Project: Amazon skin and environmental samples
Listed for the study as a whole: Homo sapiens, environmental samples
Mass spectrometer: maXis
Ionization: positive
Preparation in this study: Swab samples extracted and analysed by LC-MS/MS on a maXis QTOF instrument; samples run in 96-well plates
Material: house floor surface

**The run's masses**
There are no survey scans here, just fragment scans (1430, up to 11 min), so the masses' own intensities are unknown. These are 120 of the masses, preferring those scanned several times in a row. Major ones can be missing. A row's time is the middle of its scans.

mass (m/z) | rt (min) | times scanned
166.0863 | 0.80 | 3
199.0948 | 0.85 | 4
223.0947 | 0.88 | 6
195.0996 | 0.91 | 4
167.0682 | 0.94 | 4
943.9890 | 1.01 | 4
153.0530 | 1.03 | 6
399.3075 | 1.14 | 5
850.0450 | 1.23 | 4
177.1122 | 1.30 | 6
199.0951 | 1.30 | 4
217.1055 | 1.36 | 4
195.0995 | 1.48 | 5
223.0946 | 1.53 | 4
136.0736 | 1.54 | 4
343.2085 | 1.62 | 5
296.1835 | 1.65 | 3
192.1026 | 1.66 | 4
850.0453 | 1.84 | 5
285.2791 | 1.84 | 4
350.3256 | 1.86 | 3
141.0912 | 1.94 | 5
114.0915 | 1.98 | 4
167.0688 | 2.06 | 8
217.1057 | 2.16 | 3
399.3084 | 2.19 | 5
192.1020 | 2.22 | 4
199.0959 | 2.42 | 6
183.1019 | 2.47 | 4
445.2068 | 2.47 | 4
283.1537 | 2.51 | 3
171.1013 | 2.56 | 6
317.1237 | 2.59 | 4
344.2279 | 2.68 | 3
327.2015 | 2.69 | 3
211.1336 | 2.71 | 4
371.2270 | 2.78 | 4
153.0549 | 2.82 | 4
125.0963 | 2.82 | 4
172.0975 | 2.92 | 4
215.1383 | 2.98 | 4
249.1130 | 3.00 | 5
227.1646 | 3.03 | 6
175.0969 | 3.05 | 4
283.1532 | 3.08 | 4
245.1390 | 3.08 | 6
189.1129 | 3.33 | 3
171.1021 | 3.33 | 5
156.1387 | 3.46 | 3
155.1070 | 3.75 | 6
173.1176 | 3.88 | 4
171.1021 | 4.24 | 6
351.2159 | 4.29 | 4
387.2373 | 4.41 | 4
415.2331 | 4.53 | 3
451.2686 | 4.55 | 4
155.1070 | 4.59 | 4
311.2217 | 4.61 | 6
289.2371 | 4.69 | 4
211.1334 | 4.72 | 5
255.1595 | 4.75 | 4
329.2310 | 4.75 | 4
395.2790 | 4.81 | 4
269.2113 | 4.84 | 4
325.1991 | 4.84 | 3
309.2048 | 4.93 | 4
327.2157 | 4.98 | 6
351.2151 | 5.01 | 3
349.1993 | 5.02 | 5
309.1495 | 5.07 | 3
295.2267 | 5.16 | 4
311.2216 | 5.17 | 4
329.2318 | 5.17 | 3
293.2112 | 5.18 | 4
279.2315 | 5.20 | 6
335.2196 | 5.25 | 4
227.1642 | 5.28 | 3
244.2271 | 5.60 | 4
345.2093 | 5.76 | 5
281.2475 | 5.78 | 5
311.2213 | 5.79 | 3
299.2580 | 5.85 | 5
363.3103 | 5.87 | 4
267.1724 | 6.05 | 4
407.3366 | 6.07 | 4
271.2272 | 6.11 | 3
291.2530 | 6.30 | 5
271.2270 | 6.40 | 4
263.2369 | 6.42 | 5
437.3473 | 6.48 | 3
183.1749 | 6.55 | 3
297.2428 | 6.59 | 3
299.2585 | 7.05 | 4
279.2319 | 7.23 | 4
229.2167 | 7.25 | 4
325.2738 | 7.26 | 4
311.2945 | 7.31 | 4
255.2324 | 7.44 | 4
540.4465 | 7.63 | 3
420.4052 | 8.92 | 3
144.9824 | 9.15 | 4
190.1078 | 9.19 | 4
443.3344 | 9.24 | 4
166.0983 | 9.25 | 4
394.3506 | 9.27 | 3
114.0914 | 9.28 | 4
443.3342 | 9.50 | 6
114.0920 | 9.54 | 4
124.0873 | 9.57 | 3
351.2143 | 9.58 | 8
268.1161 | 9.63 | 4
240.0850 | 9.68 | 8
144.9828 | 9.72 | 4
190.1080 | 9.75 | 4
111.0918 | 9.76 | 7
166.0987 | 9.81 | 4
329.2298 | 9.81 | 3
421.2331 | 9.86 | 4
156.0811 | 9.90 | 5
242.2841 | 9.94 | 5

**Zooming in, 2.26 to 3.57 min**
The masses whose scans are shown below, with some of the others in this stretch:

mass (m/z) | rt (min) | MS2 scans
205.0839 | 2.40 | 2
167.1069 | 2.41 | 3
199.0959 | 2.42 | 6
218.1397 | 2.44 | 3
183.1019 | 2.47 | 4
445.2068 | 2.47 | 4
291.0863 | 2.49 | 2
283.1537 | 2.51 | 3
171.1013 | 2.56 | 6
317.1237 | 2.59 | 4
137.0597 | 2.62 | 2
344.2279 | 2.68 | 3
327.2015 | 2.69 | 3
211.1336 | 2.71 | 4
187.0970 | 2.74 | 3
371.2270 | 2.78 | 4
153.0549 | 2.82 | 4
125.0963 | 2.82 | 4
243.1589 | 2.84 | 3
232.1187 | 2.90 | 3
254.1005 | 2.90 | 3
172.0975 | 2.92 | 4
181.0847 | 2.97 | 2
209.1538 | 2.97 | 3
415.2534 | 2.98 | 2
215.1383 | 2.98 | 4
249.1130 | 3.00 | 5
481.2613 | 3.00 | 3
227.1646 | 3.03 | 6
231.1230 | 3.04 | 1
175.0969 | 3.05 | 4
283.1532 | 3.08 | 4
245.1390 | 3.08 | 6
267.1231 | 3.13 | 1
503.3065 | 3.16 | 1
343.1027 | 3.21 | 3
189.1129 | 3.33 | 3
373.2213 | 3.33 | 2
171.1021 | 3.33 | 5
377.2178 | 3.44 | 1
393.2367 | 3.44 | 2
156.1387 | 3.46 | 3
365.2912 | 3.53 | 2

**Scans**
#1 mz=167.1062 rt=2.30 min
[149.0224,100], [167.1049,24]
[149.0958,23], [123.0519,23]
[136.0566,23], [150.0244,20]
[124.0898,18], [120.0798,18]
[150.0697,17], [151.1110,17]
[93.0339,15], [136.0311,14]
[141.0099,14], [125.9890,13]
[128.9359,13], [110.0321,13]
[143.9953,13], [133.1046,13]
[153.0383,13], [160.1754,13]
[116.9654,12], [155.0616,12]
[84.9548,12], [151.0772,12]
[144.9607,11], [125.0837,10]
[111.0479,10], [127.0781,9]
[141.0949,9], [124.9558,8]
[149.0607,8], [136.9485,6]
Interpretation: Precursor loses H2O to 149.0958. Fragments with one fitting formula: 93.0339 C6H5O+. No formula scored well. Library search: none.

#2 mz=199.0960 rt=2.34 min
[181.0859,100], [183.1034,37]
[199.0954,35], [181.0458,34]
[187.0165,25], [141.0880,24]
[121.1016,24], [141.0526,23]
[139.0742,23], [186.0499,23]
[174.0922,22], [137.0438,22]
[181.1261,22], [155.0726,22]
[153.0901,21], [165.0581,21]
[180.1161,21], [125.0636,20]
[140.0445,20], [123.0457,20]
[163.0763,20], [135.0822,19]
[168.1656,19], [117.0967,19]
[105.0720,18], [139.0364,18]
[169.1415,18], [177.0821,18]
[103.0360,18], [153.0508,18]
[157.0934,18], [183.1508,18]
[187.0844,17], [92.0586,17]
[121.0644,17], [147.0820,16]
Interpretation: Tentative composition C10H15O4+. Much of the strong signal is not assigned to this ion.

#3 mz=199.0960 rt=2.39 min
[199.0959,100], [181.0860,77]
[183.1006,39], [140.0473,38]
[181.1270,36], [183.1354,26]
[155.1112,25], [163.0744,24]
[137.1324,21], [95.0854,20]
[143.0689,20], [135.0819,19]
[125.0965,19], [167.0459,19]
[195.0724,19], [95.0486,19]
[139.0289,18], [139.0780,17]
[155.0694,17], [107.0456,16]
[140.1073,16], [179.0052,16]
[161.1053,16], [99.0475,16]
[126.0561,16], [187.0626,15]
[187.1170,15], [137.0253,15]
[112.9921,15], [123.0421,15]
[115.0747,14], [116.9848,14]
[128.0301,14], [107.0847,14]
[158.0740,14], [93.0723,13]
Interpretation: Tentative composition C10H15O4+.

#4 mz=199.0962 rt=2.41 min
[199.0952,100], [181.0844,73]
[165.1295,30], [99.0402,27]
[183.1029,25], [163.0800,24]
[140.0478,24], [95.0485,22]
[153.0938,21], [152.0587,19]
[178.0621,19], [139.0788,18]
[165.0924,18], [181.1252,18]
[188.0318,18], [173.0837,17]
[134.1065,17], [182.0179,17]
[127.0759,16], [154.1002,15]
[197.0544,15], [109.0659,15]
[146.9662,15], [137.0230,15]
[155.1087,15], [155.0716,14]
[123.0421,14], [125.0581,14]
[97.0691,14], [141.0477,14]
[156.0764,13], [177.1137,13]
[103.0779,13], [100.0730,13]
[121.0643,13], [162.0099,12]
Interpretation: Composition C10H15O4+; not identified further.

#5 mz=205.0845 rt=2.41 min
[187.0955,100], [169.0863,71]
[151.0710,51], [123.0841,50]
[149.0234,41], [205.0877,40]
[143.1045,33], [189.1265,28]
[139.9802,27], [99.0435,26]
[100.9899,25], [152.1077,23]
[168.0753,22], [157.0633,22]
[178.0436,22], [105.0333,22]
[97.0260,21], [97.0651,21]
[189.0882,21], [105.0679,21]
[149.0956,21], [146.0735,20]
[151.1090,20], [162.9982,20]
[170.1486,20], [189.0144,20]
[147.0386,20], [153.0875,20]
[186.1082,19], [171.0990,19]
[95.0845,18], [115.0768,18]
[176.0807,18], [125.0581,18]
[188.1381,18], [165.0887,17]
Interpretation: Tentative composition C10H14NaO3+. A better scan would help confirm this. Much of the strong signal is not assigned to this ion.

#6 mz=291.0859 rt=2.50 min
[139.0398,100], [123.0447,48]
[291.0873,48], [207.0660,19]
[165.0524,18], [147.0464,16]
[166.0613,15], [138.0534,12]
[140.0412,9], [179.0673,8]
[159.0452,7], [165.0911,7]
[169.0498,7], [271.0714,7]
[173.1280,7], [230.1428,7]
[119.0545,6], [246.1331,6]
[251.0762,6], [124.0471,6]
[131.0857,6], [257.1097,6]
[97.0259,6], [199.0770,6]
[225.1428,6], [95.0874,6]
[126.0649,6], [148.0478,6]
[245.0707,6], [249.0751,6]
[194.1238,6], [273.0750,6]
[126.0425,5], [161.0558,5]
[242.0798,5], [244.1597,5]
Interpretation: Composition C15H15O6+; not identified further. Likely class: Flavonoids.
Peak formulas, by exact mass: m/z 291.0873 C15H15O6+ (precursor); m/z 273.0750 C15H13O5+ (H2O lost); m/z 249.0751 C13H13O5+ (C2H2O lost); m/z 207.0660 C11H11O4+ (C4H4O2 lost); m/z 169.0498 C8H9O4+; m/z 139.0398 C7H7O3+; m/z 131.0857 C10H11+; m/z 123.0447 C7H7O2+
Possible structures for C15H14O6 [M+H]+ (probability): epicatechin, Oc1cc(O)c2c(c1)OC(c1ccc(O)c(O)c1)C(O)C2: 32%; O=C1C=CC(C2Oc3cc(O)cc(O)c3CC2O)CC1=O: 6%; 3`,4,4`,5,7-Pentahydroxyflavan, Oc1cc(O)c2c(c1)OC(c1ccc(O)c(O)c1)CC2O: 6%; 2-(2,3-dihydroxyphenyl)-3,4-dihydro-2H-chromene-3,5,7-triol, Oc1cc(O)c2c(c1)OC(c1cccc(O)c1O)C(O)C2: 6%; not listed: 50%

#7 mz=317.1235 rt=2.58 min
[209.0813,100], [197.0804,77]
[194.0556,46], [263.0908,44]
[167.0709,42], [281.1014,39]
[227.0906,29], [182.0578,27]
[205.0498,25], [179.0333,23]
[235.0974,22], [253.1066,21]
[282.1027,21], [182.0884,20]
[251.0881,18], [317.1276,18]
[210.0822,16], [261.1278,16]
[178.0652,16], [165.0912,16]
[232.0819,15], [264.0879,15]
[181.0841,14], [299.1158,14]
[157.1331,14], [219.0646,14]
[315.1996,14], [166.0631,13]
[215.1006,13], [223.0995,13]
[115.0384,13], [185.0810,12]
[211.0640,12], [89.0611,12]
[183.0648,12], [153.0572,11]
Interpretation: Composition C14H21O8+; not identified further. May be an in-source fragment.
Peak formulas, by exact mass: m/z 281.1014 C14H17O6+ (2 H2O lost); m/z 263.0908 C14H15O5+ (3 H2O lost); m/z 253.1066 C13H17O5+ (CH2O2 + H2O lost); m/z 235.0974 C13H15O4+; m/z 227.0906 C11H15O5+ (C3H6O3 lost); m/z 219.0646 C12H11O4+; m/z 209.0813 C11H13O4+; m/z 205.0498 C11H9O4+; m/z 197.0804 C10H13O4+; m/z 185.0810 C9H13O4+; m/z 183.0648 C9H11O4+; m/z 182.0578 C9H10O4+•; m/z 167.0709 C9H11O3+; m/z 166.0631 C9H10O3+•; m/z 165.0912 C10H13O2+; m/z 115.0384 C5H7O3+

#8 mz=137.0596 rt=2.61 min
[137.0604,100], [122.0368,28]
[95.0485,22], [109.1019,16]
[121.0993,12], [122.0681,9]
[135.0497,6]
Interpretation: Composition C8H9O2+; not identified further. May be an in-source fragment.
Peak formulas, by exact mass: m/z 137.0604 C8H9O2+ (precursor); m/z 122.0368 C7H6O2+•; m/z 95.0485 C6H7O+ (C2H2O lost)

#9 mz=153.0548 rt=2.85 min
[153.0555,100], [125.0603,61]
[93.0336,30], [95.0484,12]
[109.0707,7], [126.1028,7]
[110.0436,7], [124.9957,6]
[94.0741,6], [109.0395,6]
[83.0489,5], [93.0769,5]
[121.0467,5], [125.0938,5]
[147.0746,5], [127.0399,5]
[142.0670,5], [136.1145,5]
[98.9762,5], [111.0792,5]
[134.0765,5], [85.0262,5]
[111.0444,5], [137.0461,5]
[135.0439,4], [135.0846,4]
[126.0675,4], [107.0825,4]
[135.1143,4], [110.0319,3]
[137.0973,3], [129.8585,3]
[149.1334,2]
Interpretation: Composition C8H9O3+; not identified further.
Peak formulas, by exact mass: m/z 153.0555 C8H9O3+ (precursor); m/z 135.0439 C8H7O2+ (H2O lost); m/z 127.0399 C6H7O3+ (C2H2 lost); m/z 125.0603 C7H9O2+ (CO lost); m/z 111.0444 C6H7O2+ (C2H2O lost); m/z 95.0484 C6H7O+ (C2H2O2 lost); m/z 93.0336 C6H5O+ (C2H4O2 lost); m/z 83.0489 C5H7O+ (C3H2O2 lost)

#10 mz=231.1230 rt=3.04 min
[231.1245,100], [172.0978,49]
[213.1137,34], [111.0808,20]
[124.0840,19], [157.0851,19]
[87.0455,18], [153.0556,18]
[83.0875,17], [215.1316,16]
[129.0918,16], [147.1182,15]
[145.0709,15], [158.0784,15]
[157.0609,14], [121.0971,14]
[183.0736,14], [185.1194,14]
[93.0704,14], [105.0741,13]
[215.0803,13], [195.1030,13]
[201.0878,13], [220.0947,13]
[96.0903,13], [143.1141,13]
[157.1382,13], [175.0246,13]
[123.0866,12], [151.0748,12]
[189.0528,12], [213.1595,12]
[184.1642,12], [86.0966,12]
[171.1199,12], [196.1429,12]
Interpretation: Fragments with one fitting formula: 172.0978 C8H14NO3+, 129.0918 C7H13O2+, 121.0971 C4H13N2O2+, 111.0808 C7H11O+, 93.0704 C7H9+, 86.0966 C5H12N+. Possible markers: 86.0966 (leucine or isoleucine immonium). No formula scored well. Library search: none.

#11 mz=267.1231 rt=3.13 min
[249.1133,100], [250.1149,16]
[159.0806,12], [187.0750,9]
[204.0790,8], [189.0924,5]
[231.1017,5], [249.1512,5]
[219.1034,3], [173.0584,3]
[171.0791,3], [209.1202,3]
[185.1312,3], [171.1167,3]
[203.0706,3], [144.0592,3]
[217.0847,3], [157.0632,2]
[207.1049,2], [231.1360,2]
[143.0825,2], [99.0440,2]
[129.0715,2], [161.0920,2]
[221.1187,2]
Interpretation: Ion C14H19O5+, likely [M+H]+ of C14H18O5; structure open.
Peak formulas, by exact mass: m/z 249.1133 C14H17O4+ (H2O lost); m/z 231.1017 C14H15O3+ (2 H2O lost); m/z 187.0750 C12H11O2+; m/z 159.0806 C11H11O+

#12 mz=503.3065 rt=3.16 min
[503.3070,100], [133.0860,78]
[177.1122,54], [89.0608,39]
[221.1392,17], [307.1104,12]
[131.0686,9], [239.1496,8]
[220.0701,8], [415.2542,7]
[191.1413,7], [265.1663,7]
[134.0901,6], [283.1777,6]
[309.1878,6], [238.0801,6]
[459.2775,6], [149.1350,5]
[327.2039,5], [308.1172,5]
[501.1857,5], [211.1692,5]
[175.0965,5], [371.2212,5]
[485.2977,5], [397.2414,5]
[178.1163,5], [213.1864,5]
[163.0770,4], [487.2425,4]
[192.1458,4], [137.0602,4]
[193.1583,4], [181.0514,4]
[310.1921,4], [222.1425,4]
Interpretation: undecaethylene glycol, OCCOCCOCCOCCOCCOCCOCCOCCOCCOCCOCCO; C22H46O12, [M+H]+. No standard was run. Likely class: Organooxygen compounds.
Peak formulas, by exact mass: m/z 503.3070 C22H47O12+ (precursor); m/z 485.2977 C22H45O11+ (H2O lost); m/z 459.2775 C20H43O11+ (C2H4O lost); m/z 415.2542 C18H39O10+ (*OCCOCCOCCOCCOCCOCCOCCOCCOCCO); m/z 397.2414 C18H37O9+ (*CCOCCOCCOCCOCCOCCOCCOCCOCCO); m/z 265.1663 C12H25O6+ (*CCOCCOCCOCCOCCOCCO); m/z 239.1496 C10H23O6+ (*OCCOCCOCCOCCOCCO); m/z 221.1392 C10H21O5+ (*CCOCCOCCOCCOCCO); m/z 211.1692 C13H23O2+; m/z 193.1583 C13H21O+; m/z 177.1122 C8H17O4+ (*CCOCCOCCOCCO); m/z 175.0965 C8H15O4+; m/z 137.0602 C8H9O2+; m/z 133.0860 C6H13O3+ (*CCOCCOCCO); m/z 89.0608 C4H9O2+ (*CCOCCO)
Possible structures for C22H46O12 [M+H]+ (probability): undecaethylene glycol, OCCOCCOCCOCCOCCOCCOCCOCCOCCOCCOCCO: 90%; not listed: 10%

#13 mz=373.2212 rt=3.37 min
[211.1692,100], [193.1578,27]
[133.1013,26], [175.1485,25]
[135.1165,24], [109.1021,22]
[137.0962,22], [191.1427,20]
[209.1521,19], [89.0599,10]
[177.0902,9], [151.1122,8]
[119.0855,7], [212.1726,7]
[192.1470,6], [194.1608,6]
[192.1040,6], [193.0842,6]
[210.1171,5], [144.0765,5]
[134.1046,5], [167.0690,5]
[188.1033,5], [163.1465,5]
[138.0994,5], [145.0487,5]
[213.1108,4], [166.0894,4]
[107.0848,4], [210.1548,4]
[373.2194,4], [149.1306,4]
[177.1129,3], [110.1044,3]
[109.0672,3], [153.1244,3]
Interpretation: Ion C19H33O7+, likely [M+H]+ of C19H32O7; structure open.
Peak formulas, by exact mass: m/z 373.2194 C19H33O7+ (precursor); m/z 213.1108 C11H17O4+; m/z 211.1692 C13H23O2+; m/z 193.1578 C13H21O+; m/z 191.1427 C13H19O+; m/z 177.0902 C11H13O2+; m/z 175.1485 C13H19+; m/z 151.1122 C10H15O+; m/z 145.0487 C6H9O4+; m/z 137.0962 C9H13O+; m/z 135.1165 C10H15+; m/z 133.1013 C10H13+; m/z 119.0855 C9H11+; m/z 109.1021 C8H13+; m/z 107.0848 C8H11+; m/z 89.0599 C4H9O2+

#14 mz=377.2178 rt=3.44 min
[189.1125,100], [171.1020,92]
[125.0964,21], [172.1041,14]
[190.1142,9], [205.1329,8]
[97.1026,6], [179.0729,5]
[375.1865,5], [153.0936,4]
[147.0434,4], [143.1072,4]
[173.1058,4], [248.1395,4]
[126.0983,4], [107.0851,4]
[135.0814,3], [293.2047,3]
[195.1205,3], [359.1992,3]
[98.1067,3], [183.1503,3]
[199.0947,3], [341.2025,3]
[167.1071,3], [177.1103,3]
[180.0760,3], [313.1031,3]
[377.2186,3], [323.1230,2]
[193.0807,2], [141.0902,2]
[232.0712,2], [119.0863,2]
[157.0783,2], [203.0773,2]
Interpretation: Composition C18H33O8+; not identified further. Likely class: Fatty Acyls.
Peak formulas, by exact mass: m/z 377.2186 C18H33O8+ (precursor); m/z 189.1125 C9H17O4+; m/z 171.1020 C9H15O3+; m/z 147.0434 C9H7O2+; m/z 125.0964 C8H13O+

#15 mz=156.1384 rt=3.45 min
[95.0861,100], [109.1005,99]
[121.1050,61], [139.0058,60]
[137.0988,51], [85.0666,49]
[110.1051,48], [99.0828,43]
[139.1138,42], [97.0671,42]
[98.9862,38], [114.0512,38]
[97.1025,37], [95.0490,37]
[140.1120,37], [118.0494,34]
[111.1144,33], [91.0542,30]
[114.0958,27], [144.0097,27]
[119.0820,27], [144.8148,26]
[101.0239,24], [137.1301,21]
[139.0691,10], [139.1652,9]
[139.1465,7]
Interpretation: Composition C9H18NO+; not identified further. Much of the strong signal is not assigned to this ion.

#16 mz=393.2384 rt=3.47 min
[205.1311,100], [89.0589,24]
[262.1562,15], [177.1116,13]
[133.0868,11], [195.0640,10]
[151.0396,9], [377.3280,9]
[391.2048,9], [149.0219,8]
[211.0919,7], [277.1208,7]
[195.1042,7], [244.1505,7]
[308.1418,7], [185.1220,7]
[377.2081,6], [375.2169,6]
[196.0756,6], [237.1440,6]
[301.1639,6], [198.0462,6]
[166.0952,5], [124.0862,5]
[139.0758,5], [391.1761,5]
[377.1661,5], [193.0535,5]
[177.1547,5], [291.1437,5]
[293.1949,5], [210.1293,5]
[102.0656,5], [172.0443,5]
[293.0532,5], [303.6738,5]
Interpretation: Fragments with one fitting formula: 133.0868 C6H13O3+, 124.0862 C6H10N3+, 89.0589 C4H9O2+. Possible markers: 89.0589 (polyethylene glycol unit). Tentative formulas, best first: C21H33N2O5+, score 0.18. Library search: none.

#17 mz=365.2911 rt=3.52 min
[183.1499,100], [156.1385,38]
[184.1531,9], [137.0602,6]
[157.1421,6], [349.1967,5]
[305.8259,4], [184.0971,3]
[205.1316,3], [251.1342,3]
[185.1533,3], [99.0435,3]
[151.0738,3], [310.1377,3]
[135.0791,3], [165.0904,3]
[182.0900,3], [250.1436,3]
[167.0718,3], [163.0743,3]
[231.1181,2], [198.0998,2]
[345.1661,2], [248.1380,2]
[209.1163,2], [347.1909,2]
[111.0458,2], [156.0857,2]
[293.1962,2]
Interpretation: Composition C20H37N4O2+; not identified further.
Peak formulas, by exact mass: m/z 183.1499 C10H19N2O+; m/z 156.1385 C9H18NO+; m/z 137.0602 C8H9O2+

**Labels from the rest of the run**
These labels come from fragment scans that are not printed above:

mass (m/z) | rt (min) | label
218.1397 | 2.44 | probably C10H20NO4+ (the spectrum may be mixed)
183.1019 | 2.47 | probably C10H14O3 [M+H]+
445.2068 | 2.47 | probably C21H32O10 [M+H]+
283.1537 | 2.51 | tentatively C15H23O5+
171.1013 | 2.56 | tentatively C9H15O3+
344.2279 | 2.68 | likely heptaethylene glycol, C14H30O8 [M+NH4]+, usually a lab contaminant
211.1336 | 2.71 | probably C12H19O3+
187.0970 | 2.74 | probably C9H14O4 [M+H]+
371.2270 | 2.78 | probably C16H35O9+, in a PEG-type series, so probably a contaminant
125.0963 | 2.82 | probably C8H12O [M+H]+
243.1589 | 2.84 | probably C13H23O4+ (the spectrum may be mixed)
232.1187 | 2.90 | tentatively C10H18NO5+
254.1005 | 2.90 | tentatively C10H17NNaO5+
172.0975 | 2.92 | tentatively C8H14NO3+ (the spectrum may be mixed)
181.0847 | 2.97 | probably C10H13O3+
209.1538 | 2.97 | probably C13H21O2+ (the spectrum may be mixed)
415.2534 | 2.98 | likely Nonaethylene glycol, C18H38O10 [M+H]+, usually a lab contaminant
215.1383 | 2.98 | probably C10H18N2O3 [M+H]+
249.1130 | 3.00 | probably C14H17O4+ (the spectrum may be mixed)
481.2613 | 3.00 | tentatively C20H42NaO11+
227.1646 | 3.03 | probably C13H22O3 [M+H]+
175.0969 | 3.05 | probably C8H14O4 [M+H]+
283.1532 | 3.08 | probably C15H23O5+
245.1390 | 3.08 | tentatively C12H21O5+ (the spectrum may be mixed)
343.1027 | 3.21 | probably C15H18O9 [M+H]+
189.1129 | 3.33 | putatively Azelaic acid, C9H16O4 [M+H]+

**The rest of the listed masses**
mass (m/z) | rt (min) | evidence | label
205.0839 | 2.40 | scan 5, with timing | probably [M+Na]+ of the molecule that gives 183.1019 (C10H14O3)
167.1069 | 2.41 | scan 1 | unlabelled
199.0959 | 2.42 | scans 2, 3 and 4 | tentatively C10H15O4+ (the spectrum may be mixed)
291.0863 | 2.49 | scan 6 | C15H15O6+
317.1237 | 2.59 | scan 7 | C14H21O8+
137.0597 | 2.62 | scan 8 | C8H9O2+
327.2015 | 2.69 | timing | probably [M+H]+ of the molecule that gives 344.2279 (likely heptaethylene glycol), usually a lab contaminant
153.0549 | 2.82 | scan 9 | C8H9O3+
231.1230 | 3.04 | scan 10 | unlabelled
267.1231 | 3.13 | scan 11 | probably C14H18O5 [M+H]+
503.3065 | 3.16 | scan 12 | undecaethylene glycol, C22H46O12 [M+H]+, usually a lab contaminant
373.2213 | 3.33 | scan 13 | probably C19H32O7 [M+H]+
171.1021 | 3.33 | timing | probably [M+H-H2O]+ of the molecule that gives 189.1129 (putatively Azelaic acid)
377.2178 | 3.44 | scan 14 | C18H33O8+
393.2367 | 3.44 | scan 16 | unlabelled
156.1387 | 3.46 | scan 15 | probably C9H18NO+ (the spectrum may be mixed)
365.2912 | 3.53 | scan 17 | C20H37N4O2+

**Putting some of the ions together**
- At 2.47 min, 2 masses probably come from one molecule, C10H14O3: 183.1019 [M+H]+ and 205.0839 [M+Na]+.
- At 2.68 min, 2 masses probably come from one molecule, likely heptaethylene glycol (C14H30O8), usually a lab contaminant: 344.2279 [M+NH4]+ and 327.2015 [M+H]+.
- At 3.33 min, 2 masses probably come from one molecule, putatively Azelaic acid (C9H16O4): 189.1129 [M+H]+ and 171.1021 [M+H-H2O]+.